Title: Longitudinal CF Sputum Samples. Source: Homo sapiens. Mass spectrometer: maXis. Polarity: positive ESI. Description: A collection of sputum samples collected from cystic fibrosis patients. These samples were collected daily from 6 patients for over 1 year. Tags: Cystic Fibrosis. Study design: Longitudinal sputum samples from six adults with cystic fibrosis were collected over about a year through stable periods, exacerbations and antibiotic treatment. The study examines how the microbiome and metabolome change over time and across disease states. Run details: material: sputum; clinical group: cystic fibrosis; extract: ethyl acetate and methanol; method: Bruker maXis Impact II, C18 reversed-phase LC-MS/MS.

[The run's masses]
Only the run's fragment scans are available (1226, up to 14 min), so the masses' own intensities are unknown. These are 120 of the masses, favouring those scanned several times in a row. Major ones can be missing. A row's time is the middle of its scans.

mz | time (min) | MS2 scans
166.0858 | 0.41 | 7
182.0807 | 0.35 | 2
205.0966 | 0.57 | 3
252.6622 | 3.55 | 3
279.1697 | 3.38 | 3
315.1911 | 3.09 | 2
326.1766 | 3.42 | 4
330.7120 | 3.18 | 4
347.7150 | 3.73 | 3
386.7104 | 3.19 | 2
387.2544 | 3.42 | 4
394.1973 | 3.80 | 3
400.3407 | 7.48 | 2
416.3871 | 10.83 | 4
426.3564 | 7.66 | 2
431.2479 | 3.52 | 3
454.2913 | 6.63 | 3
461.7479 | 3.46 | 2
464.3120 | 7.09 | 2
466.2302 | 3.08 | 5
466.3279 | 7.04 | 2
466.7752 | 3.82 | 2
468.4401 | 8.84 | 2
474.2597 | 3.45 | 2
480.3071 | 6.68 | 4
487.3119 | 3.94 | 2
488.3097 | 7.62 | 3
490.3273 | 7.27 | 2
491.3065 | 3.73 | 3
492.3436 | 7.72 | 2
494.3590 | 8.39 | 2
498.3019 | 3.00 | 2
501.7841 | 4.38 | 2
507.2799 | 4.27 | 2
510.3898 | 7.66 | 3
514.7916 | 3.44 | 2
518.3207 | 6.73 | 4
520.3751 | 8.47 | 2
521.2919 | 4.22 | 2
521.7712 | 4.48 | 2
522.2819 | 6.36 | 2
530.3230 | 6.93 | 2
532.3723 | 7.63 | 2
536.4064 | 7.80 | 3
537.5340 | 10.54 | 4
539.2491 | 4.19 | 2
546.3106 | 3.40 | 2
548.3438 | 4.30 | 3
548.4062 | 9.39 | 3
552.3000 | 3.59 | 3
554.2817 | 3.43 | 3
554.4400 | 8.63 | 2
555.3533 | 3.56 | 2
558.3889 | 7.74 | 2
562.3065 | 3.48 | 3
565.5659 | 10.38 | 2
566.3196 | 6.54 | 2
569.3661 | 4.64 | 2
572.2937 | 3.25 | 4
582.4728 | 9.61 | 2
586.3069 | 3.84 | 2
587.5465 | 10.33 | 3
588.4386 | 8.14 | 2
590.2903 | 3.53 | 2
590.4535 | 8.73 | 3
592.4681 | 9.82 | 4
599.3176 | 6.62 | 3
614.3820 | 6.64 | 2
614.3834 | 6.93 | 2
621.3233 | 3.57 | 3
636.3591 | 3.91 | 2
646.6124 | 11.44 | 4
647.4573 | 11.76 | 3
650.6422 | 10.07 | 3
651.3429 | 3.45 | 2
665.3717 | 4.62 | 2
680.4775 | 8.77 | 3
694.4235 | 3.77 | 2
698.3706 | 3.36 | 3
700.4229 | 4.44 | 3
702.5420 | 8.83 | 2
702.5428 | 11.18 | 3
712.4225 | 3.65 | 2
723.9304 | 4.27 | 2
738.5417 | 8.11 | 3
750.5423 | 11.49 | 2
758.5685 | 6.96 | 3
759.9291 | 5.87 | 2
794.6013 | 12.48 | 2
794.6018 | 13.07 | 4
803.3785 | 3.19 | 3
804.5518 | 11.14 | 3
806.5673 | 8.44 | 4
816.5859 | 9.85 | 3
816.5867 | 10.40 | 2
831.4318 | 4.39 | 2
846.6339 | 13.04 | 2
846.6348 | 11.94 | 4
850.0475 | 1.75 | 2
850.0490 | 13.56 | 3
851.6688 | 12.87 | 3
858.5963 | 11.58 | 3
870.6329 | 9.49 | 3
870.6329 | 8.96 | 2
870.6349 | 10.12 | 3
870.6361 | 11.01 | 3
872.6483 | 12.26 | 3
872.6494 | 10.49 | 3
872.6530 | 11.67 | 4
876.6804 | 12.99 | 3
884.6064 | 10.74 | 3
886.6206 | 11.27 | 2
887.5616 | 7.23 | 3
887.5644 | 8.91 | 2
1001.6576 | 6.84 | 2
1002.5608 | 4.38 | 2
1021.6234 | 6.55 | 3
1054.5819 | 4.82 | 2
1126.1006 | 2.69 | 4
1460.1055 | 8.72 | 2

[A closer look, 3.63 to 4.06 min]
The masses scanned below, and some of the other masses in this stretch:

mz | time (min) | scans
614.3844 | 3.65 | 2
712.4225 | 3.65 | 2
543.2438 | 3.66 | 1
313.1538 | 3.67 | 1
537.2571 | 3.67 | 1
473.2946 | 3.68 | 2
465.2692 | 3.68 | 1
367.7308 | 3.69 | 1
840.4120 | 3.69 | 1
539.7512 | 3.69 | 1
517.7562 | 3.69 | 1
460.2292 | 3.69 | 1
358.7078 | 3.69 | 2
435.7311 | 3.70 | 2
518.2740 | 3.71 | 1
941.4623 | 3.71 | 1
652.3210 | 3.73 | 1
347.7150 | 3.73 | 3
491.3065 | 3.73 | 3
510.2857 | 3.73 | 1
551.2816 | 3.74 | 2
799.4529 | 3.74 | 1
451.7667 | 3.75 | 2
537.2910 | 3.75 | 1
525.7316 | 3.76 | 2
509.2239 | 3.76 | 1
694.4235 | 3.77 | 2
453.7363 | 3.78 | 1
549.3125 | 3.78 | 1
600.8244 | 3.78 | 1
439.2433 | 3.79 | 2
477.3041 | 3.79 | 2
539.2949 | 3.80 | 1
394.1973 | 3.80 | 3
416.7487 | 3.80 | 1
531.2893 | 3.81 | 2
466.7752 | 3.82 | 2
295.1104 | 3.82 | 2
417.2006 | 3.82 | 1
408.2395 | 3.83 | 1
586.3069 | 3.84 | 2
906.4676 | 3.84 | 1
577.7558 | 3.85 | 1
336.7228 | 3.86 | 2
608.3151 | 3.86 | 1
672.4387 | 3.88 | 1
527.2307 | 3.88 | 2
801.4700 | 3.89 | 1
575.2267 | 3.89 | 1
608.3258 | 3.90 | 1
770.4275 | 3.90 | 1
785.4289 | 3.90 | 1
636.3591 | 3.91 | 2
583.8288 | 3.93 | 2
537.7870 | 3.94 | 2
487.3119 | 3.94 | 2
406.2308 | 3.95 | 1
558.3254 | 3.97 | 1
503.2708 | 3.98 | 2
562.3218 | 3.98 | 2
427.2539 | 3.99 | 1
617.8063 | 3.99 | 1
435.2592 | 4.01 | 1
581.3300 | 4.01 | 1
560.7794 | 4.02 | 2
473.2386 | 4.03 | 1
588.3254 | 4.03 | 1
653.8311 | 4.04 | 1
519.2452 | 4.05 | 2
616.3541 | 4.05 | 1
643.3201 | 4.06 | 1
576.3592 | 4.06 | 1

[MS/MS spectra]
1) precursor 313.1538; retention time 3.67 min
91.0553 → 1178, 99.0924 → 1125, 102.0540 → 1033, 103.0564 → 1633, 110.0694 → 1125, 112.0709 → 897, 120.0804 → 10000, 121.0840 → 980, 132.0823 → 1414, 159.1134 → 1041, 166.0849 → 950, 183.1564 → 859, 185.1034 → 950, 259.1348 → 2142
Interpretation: C18H21N2O3+; most likely C18H20N2O3 as [M+H]+. No structure assigned. Likely class: Carboxylic acids and derivatives.
Candidates for C18H20N2O3 [M+H]+, with the chance of each: Phe-Phe, NC(Cc1ccccc1)C(=O)NC(Cc1ccccc1)C(=O)O, p=0.36; other, p=0.64
Peaks: 102.0540 C4H8NO2+; 120.0804 C8H10N+; 166.0849 C9H12NO2+

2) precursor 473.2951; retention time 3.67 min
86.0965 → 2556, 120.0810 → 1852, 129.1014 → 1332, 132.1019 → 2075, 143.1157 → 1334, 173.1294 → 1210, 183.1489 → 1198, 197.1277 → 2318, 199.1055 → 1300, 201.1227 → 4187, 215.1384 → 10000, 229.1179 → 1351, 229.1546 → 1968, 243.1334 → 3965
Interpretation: Ion formula probably C22H41N4O7+. A better scan would help confirm this.
Peaks: 86.0965 C5H12N+; 120.0810 C8H10N+; 129.1014 C6H13N2O+; 132.1019 C6H14NO2+; 183.1489 C10H19N2O+; 197.1277 C10H17N2O2+; 201.1227 C9H17N2O3+; 215.1384 C10H19N2O3+; 229.1179 C10H17N2O4+; 229.1546 C11H21N2O3+; 243.1334 C11H19N2O4+

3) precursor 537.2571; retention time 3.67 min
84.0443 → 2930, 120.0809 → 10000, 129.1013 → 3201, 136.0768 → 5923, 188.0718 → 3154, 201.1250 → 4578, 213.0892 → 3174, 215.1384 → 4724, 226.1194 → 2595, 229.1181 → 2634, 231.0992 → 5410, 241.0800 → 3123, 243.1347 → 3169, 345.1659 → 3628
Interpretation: Low-mass fragments fit 84.0443 C4H6NO+. Often a marker: 84.0443 (glutamate or glutamine fragment); isomers are possible. No formula scored well. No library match.

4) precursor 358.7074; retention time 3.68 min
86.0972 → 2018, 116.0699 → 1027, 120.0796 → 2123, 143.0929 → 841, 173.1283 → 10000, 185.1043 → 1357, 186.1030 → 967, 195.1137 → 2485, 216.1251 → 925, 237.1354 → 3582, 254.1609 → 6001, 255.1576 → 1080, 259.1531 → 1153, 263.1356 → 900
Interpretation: Low-mass fragments fit 116.0699 C5H10NO2+. No formula scored well. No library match.

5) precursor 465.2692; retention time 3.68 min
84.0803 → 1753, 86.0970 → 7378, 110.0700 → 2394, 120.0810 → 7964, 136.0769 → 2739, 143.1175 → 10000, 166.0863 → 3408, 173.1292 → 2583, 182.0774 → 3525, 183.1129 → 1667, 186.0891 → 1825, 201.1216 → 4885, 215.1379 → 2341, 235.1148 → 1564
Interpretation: Ion formula probably C23H37N4O6+.
Peaks: 84.0803 C5H10N+; 86.0970 C5H12N+; 110.0700 C5H8N3+; 120.0810 C8H10N+; 143.1175 C7H15N2O+; 166.0863 C9H12NO2+; 182.0774 C4H12N3O5+; 183.1129 C9H15N2O2+; 186.0891 C10H10N4+•; 215.1379 C10H19N2O3+

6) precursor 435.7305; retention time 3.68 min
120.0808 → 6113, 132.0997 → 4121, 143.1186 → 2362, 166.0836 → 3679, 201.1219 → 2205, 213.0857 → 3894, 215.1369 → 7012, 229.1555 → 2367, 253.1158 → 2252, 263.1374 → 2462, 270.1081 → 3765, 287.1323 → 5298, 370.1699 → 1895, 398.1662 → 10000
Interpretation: Low-mass fragments fit 120.0808 C8H10N+. Often a marker: 120.0808 (phenylalanine immonium); isomers are possible. No formula scored well. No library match.

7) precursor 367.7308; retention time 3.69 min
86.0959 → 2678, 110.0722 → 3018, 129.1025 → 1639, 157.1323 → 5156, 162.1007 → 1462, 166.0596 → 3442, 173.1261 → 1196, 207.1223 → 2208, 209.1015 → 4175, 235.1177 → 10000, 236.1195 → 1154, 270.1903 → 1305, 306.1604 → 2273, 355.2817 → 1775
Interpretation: Low-mass fragments fit 86.0959 C5H12N+. Often a marker: 86.0959 (leucine or isoleucine immonium); isomers are possible. No formula scored well. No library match.

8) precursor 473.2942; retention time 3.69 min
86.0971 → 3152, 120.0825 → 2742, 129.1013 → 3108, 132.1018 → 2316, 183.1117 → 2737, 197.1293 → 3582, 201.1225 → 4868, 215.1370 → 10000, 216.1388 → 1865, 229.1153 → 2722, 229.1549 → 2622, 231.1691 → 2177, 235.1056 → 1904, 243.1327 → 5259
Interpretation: Ion formula probably C22H41N4O7+. A better scan would help confirm this.

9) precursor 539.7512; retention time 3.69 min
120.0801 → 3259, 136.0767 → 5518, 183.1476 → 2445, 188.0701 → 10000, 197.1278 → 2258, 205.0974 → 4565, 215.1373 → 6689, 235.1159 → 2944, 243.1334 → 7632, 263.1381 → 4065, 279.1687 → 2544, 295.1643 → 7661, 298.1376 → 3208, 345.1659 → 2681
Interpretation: Low-mass fragments fit 120.0801 C8H10N+. Often a marker: 120.0801 (phenylalanine immonium); isomers are possible. No formula scored well. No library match.

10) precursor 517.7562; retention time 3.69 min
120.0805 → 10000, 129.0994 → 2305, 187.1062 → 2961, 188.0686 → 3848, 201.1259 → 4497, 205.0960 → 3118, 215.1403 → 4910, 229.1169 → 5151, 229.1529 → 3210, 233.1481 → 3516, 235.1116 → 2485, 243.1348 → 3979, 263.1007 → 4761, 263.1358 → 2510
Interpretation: Low-mass fragments fit 120.0805 C8H10N+. Often a marker: 120.0805 (phenylalanine immonium); isomers are possible. No formula scored well. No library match.

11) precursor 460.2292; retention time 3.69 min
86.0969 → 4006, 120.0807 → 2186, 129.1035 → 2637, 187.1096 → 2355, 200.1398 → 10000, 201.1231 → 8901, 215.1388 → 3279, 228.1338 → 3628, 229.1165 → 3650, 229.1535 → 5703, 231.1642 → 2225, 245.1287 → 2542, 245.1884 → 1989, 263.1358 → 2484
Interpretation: Low-mass fragments fit 120.0807 C8H10N+. Often a marker: 120.0807 (phenylalanine immonium); isomers are possible. No formula scored well. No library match.

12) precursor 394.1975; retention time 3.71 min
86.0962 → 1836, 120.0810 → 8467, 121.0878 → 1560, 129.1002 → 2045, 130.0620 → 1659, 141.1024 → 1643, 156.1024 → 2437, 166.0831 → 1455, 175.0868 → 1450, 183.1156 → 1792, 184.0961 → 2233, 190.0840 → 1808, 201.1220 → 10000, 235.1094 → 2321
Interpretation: [M+H]+ of C19H27N3O6; a weak lead is Leu-Asp-Phe, CC(C)CC(N)C(=O)NC(CC(=O)O)C(=O)NC(Cc1ccccc1)C(=O)O or something close to it.
Peaks: 86.0962 C5H12N+; 120.0810 C8H10N+; 121.0878 C8H11N+•; 141.1024 C7H13N2O+; 175.0868 C10H11N2O+; 183.1156 C14H15+; 184.0961 C9H14NO3+; 201.1220 C9H17N2O3+

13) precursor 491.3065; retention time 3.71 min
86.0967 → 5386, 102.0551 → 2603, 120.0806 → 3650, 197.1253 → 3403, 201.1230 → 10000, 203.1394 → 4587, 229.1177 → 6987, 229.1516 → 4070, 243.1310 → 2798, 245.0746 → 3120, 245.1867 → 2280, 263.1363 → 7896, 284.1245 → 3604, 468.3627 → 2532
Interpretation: Low-mass fragments fit 120.0806 C8H10N+, 102.0551 C4H8NO2+. Often a marker: 120.0806 (phenylalanine immonium); isomers are possible. No formula scored well. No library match.

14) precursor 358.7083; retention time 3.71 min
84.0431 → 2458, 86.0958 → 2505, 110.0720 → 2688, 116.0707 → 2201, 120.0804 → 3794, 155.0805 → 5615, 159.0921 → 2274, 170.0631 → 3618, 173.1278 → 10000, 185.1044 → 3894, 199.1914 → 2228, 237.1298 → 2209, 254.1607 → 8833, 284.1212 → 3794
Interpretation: Low-mass fragments fit 155.0805 C7H11N2O2+, 120.0804 C8H10N+, 116.0707 C5H10NO2+, 86.0958 C5H12N+. Often a marker: 120.0804 (phenylalanine immonium), 86.0958 (leucine or isoleucine immonium); isomers are possible. No formula scored well. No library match.

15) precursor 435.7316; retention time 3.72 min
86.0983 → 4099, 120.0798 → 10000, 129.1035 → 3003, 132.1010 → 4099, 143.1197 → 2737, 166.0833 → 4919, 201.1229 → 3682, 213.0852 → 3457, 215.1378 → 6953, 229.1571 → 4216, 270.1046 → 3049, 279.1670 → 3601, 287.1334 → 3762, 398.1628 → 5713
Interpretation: Low-mass fragments fit 132.1010 C6H14NO2+. No formula scored well. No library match.

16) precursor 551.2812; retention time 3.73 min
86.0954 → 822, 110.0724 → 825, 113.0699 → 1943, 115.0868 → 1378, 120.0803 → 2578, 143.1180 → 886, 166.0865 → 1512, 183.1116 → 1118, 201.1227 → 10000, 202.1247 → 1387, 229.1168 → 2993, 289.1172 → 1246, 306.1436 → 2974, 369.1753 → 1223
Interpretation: C25H39N6O8+; most likely C25H38N6O8 as [M+H]+. No structure assigned.
Peaks: 86.0954 C5H12N+; 113.0699 C5H9N2O+; 115.0868 C5H11N2O+; 120.0803 C8H10N+; 143.1180 C7H15N2O+; 166.0865 C9H12NO2+; 183.1116 C9H15N2O2+; 201.1227 C9H17N2O3+; 229.1168 C10H17N2O4+; 289.1172 C15H17N2O4+; 306.1436 C15H20N3O4+; 369.1753 C16H25N4O6+

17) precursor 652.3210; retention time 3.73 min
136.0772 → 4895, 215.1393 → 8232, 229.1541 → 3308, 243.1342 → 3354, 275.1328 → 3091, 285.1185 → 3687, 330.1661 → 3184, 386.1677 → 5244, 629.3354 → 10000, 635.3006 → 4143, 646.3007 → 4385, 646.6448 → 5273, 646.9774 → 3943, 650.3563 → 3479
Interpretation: No formula scored well. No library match.

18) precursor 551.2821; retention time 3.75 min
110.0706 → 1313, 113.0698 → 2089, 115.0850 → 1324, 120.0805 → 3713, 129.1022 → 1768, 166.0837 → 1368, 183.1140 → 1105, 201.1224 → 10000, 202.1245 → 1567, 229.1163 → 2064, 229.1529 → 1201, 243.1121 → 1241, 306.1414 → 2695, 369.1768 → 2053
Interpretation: C25H39N6O8+; most likely C25H38N6O8 as [M+H]+. No structure assigned.
Peaks: 110.0706 C5H8N3+; 113.0698 C5H9N2O+; 120.0805 C8H10N+; 129.1022 C6H13N2O+; 201.1224 C9H17N2O3+; 229.1163 C8H15N5O3+•; 243.1121 C14H15N2O2+; 369.1768 C18H27NO7+•

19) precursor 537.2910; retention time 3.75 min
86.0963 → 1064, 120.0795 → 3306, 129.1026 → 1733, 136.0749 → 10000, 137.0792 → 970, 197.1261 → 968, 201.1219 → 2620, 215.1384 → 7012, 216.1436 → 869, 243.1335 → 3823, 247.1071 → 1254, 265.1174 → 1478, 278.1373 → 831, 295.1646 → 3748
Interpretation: C26H41N4O8+; most likely C26H40N4O8 as [M+H]+. No structure assigned. Likely class: Polypeptides.
Peaks: 86.0963 C5H12N+; 120.0795 C8H10N+; 129.1026 C6H13N2O+; 136.0749 C8H10NO+; 201.1219 C9H17N2O3+; 215.1384 C10H19N2O3+; 243.1335 C11H19N2O4+; 247.1071 C13H15N2O3+; 265.1174 C13H17N2O4+; 278.1373 C15H20NO4+; 295.1646 C15H23N2O4+

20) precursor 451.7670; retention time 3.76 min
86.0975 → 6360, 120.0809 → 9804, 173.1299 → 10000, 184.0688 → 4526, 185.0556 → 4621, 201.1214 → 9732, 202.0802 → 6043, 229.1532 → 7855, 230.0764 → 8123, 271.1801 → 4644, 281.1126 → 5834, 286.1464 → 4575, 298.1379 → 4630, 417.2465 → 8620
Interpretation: Low-mass fragments fit 120.0809 C8H10N+. Often a marker: 120.0809 (phenylalanine immonium); isomers are possible. No formula scored well. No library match.

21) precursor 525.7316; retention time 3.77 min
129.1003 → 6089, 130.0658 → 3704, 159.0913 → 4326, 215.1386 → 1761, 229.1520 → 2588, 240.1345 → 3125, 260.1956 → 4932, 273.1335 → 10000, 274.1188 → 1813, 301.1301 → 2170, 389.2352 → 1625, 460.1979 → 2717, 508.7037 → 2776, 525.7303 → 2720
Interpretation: Mass differences fit NH3 to 508.7037. Low-mass fragments fit 159.0913 C10H11N2+. Often a marker: 159.0913 (tryptophan immonium); isomers are possible. No formula scored well. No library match.

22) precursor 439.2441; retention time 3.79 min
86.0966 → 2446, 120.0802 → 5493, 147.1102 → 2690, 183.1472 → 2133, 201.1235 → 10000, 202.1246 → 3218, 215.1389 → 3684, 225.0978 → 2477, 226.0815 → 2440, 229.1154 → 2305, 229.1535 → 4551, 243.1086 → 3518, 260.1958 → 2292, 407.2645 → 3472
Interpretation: Low-mass fragments fit 120.0802 C8H10N+, 86.0966 C5H12N+. Often a marker: 120.0802 (phenylalanine immonium), 86.0966 (leucine or isoleucine immonium); isomers are possible. No formula scored well. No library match.

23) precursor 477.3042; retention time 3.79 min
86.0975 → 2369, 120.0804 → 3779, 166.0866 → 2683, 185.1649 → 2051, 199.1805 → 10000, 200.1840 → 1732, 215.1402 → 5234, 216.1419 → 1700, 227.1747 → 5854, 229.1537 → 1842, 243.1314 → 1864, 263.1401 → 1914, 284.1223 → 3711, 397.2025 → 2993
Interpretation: Low-mass fragments fit 120.0804 C8H10N+. Often a marker: 120.0804 (phenylalanine immonium); isomers are possible. No formula scored well. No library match.

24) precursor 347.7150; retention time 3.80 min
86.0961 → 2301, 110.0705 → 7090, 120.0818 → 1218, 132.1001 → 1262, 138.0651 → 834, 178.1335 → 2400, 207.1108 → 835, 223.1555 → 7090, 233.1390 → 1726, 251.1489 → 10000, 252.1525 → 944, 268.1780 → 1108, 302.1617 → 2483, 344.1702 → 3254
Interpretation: Low-mass fragments fit 110.0705 C5H8N3+, 86.0961 C5H12N+. Often a marker: 110.0705 (histidine immonium), 86.0961 (leucine or isoleucine immonium); isomers are possible. No formula scored well. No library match.

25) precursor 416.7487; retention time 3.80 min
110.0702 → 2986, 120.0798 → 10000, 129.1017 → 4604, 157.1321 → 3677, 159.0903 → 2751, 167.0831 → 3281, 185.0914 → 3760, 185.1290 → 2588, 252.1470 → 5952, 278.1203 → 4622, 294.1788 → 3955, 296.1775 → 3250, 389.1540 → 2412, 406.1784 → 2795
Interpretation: Low-mass fragments fit 129.1017 C6H13N2O+. No formula scored well. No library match.

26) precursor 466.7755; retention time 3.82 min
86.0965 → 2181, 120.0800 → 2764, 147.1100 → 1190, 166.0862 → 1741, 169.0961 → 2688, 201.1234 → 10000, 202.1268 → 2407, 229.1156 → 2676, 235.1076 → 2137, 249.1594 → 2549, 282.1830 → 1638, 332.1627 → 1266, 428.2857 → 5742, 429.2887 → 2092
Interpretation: Low-mass fragments fit 166.0862 C9H12NO2+, 120.0800 C8H10N+, 86.0965 C5H12N+. Often a marker: 120.0800 (phenylalanine immonium), 86.0965 (leucine or isoleucine immonium); isomers are possible. No formula scored well. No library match.

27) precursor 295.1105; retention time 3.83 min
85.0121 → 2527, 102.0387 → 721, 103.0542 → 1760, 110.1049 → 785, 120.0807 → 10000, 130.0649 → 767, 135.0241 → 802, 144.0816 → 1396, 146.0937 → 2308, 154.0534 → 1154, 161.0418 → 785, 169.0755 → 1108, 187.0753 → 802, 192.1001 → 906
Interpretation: Candidate ion formulas, none certain: C14H19N2O3S+, score 0.76. If right, neutral C14H18N2O3S, [M+H]+. If C14H19N2O3S+: assigned ions: 187.0753 C12H11O2+, 169.0755 C11H9N2+, 161.0418 C10H9S+, 154.0534 C4H12NO3S+, 130.0649 C9H8N+, 120.0807 C8H10N+, 103.0542 C8H7+. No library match.

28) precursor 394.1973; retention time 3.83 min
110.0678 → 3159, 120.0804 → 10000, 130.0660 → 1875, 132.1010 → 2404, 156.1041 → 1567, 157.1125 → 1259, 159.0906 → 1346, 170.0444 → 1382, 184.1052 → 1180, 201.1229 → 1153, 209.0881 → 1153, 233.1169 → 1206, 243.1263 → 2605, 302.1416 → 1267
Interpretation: C19H28N3O6+; most likely C19H27N3O6 as [M+H]+. No structure assigned. A better scan would help confirm this.
Candidates for C19H27N3O6 [M+H]+, with the chance of each: Asp-Leu-Phe, CC(C)CC(NC(=O)C(N)CC(=O)O)C(=O)NC(Cc1ccccc1)C(=O)O, p=0.17; Leu-Asp-Phe, CC(C)CC(N)C(=O)NC(CC(=O)O)C(=O)NC(Cc1ccccc1)C(=O)O, p=0.11; Asp-Ile-Phe, CCC(C)C(NC(=O)C(N)CC(=O)O)C(=O)NC(Cc1ccccc1)C(=O)O, p=0.06; Glu-Val-Phe, CC(C)C(NC(=O)C(N)CCC(=O)O)C(=O)NC(Cc1ccccc1)C(=O)O, p=0.03; other, p=0.63
Peaks: 120.0804 C8H10N+; 132.1010 C6H14NO2+; 159.0906 C10H11N2+; 170.0444 C7H8NO4+; 201.1229 C9H17N2O3+; 233.1169 C14H17O3+

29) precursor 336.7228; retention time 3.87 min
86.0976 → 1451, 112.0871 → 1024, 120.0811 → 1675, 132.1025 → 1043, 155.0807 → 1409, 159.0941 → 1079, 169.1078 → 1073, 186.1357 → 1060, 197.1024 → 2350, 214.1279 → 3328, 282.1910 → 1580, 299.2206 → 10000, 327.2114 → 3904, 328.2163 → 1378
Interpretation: No formula scored well. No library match.

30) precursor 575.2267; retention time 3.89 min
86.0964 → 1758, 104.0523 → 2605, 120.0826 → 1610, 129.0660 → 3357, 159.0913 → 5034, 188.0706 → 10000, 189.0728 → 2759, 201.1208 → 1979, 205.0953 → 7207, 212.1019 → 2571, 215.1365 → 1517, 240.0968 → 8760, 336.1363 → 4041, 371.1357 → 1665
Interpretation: C26H35N6O7S+; most likely C26H34N6O7S as [M+H]+. No structure assigned. Likely class: Polypeptides.
Candidates for C26H34N6O7S [M+H]+, with the chance of each: CSCCC(NC(=O)C(CCC(N)=O)NC(=O)C1CCC(=O)N1)C(=O)NC(Cc1c[nH]c2ccccc12)C(=O)O (in silico), p=0.22; other, p=0.78
Peaks: 86.0964 C5H12N+; 104.0523 C4H10NS+; 129.0660 C5H9N2O2+; 159.0913 C10H11N2+; 188.0706 C11H10NO2+; 205.0953 C9H11N5O+•; 212.1019 C9H14N3O3+; 240.0968 C10H14N3O4+; 371.1357 C20H21NO6+•

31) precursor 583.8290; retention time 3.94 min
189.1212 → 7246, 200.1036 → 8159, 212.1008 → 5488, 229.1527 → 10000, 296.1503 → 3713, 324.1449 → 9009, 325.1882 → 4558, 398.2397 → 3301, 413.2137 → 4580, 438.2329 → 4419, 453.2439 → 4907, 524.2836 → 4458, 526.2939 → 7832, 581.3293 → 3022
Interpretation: No formula scored well. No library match.

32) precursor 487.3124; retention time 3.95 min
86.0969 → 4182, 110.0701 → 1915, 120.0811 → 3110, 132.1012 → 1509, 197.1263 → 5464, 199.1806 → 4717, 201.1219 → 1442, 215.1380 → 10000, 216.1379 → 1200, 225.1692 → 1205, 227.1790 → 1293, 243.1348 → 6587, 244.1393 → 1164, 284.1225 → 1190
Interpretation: Ion formula probably C23H43N4O7+. A better scan would help confirm this.
Peaks: 86.0969 C5H12N+; 110.0701 C5H8N3+; 120.0811 C8H10N+; 132.1012 C6H14NO2+; 199.1806 C11H23N2O+; 201.1219 C9H17N2O3+; 215.1380 C10H19N2O3+; 216.1379 C14H18NO+; 227.1790 C17H23+; 284.1225 C12H18N3O5+

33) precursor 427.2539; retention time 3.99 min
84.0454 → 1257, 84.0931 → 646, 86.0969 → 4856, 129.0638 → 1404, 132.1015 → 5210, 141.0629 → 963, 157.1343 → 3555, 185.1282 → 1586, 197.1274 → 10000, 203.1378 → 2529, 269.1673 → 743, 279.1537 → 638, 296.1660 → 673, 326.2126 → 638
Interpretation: C20H35N4O6+; most likely C20H34N4O6 as [M+H]+. No structure assigned. Likely class: Polypeptides.
Peaks: 86.0969 C5H12N+; 132.1015 C6H14NO2+; 185.1282 C9H17N2O2+; 197.1274 C10H17N2O2+; 203.1378 C9H19N2O3+; 279.1537 C11H23N2O6+

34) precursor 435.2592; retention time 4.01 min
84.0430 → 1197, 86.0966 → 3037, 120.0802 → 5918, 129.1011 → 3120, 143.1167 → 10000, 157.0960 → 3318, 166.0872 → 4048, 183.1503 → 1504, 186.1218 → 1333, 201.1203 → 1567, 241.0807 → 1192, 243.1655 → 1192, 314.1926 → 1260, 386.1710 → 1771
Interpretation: C22H35N4O5+; most likely C22H34N4O5 as [M+H]+. No structure assigned. Likely class: Polypeptides.
Peaks: 86.0966 C5H12N+; 120.0802 C8H10N+; 129.1011 C6H13N2O+; 143.1167 C7H15N2O+; 157.0960 C7H13N2O2+; 241.0807 C10H13N2O5+

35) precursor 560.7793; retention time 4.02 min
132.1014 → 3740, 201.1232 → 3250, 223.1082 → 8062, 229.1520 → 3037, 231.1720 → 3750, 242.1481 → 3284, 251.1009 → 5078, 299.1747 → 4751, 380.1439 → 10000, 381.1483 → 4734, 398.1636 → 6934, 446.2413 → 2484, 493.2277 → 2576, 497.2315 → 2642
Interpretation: Low-mass fragments fit 132.1014 C6H14NO2+. No formula scored well. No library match.

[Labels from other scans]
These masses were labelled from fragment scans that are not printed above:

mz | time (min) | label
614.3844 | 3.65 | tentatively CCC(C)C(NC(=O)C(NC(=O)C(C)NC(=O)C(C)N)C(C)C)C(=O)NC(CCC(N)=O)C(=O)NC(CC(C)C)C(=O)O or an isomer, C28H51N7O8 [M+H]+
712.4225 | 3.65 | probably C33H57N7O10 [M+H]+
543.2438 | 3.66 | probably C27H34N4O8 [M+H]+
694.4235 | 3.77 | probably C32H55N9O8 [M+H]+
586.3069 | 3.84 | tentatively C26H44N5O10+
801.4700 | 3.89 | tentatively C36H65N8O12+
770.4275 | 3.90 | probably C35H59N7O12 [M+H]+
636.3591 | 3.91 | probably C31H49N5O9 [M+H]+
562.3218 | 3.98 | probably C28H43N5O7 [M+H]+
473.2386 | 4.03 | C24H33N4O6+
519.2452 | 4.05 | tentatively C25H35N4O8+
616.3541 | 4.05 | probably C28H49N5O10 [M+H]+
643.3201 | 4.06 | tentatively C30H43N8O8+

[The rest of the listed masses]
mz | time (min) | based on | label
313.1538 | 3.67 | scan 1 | probably C18H20N2O3 [M+H]+
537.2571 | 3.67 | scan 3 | unassigned
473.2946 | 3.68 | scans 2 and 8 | tentatively C22H41N4O7+
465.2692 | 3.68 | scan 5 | tentatively C23H37N4O6+
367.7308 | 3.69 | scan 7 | unassigned
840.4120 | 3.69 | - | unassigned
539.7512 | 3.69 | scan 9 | unassigned
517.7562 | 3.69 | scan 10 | unassigned
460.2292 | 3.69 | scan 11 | unassigned
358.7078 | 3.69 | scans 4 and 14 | unassigned
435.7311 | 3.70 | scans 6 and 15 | unassigned
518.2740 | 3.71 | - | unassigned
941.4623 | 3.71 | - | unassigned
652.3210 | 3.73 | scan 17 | unassigned
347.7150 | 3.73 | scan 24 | unassigned
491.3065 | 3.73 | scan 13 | unassigned
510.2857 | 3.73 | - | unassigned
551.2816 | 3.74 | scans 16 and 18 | probably C25H38N6O8 [M+H]+
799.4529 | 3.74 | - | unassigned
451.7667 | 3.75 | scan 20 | unassigned
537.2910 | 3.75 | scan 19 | probably C26H40N4O8 [M+H]+
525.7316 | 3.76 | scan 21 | unassigned
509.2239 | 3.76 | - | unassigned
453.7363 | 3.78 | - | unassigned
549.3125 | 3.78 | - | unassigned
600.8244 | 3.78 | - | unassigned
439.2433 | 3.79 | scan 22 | unassigned
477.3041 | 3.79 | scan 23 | unassigned
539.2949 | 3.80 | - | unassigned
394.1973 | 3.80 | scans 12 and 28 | tentatively Leu-Asp-Phe or an isomer, C19H27N3O6 [M+H]+
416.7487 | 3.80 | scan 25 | unassigned
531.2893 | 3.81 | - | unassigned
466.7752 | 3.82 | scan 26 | unassigned
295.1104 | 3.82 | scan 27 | unassigned
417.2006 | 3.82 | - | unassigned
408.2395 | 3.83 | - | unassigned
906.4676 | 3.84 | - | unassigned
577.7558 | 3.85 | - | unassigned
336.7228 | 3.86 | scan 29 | unassigned
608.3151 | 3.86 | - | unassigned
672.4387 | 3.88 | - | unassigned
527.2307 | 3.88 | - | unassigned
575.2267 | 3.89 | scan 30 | probably C26H34N6O7S [M+H]+
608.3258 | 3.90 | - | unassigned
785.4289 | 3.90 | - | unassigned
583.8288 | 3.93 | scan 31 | unassigned
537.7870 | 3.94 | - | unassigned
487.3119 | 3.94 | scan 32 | tentatively C23H43N4O7+
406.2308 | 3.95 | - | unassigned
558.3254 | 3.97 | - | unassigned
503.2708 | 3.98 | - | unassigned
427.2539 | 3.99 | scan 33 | probably C20H34N4O6 [M+H]+
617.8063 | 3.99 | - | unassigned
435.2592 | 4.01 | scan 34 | probably C22H34N4O5 [M+H]+
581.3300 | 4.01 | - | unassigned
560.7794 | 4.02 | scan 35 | unassigned
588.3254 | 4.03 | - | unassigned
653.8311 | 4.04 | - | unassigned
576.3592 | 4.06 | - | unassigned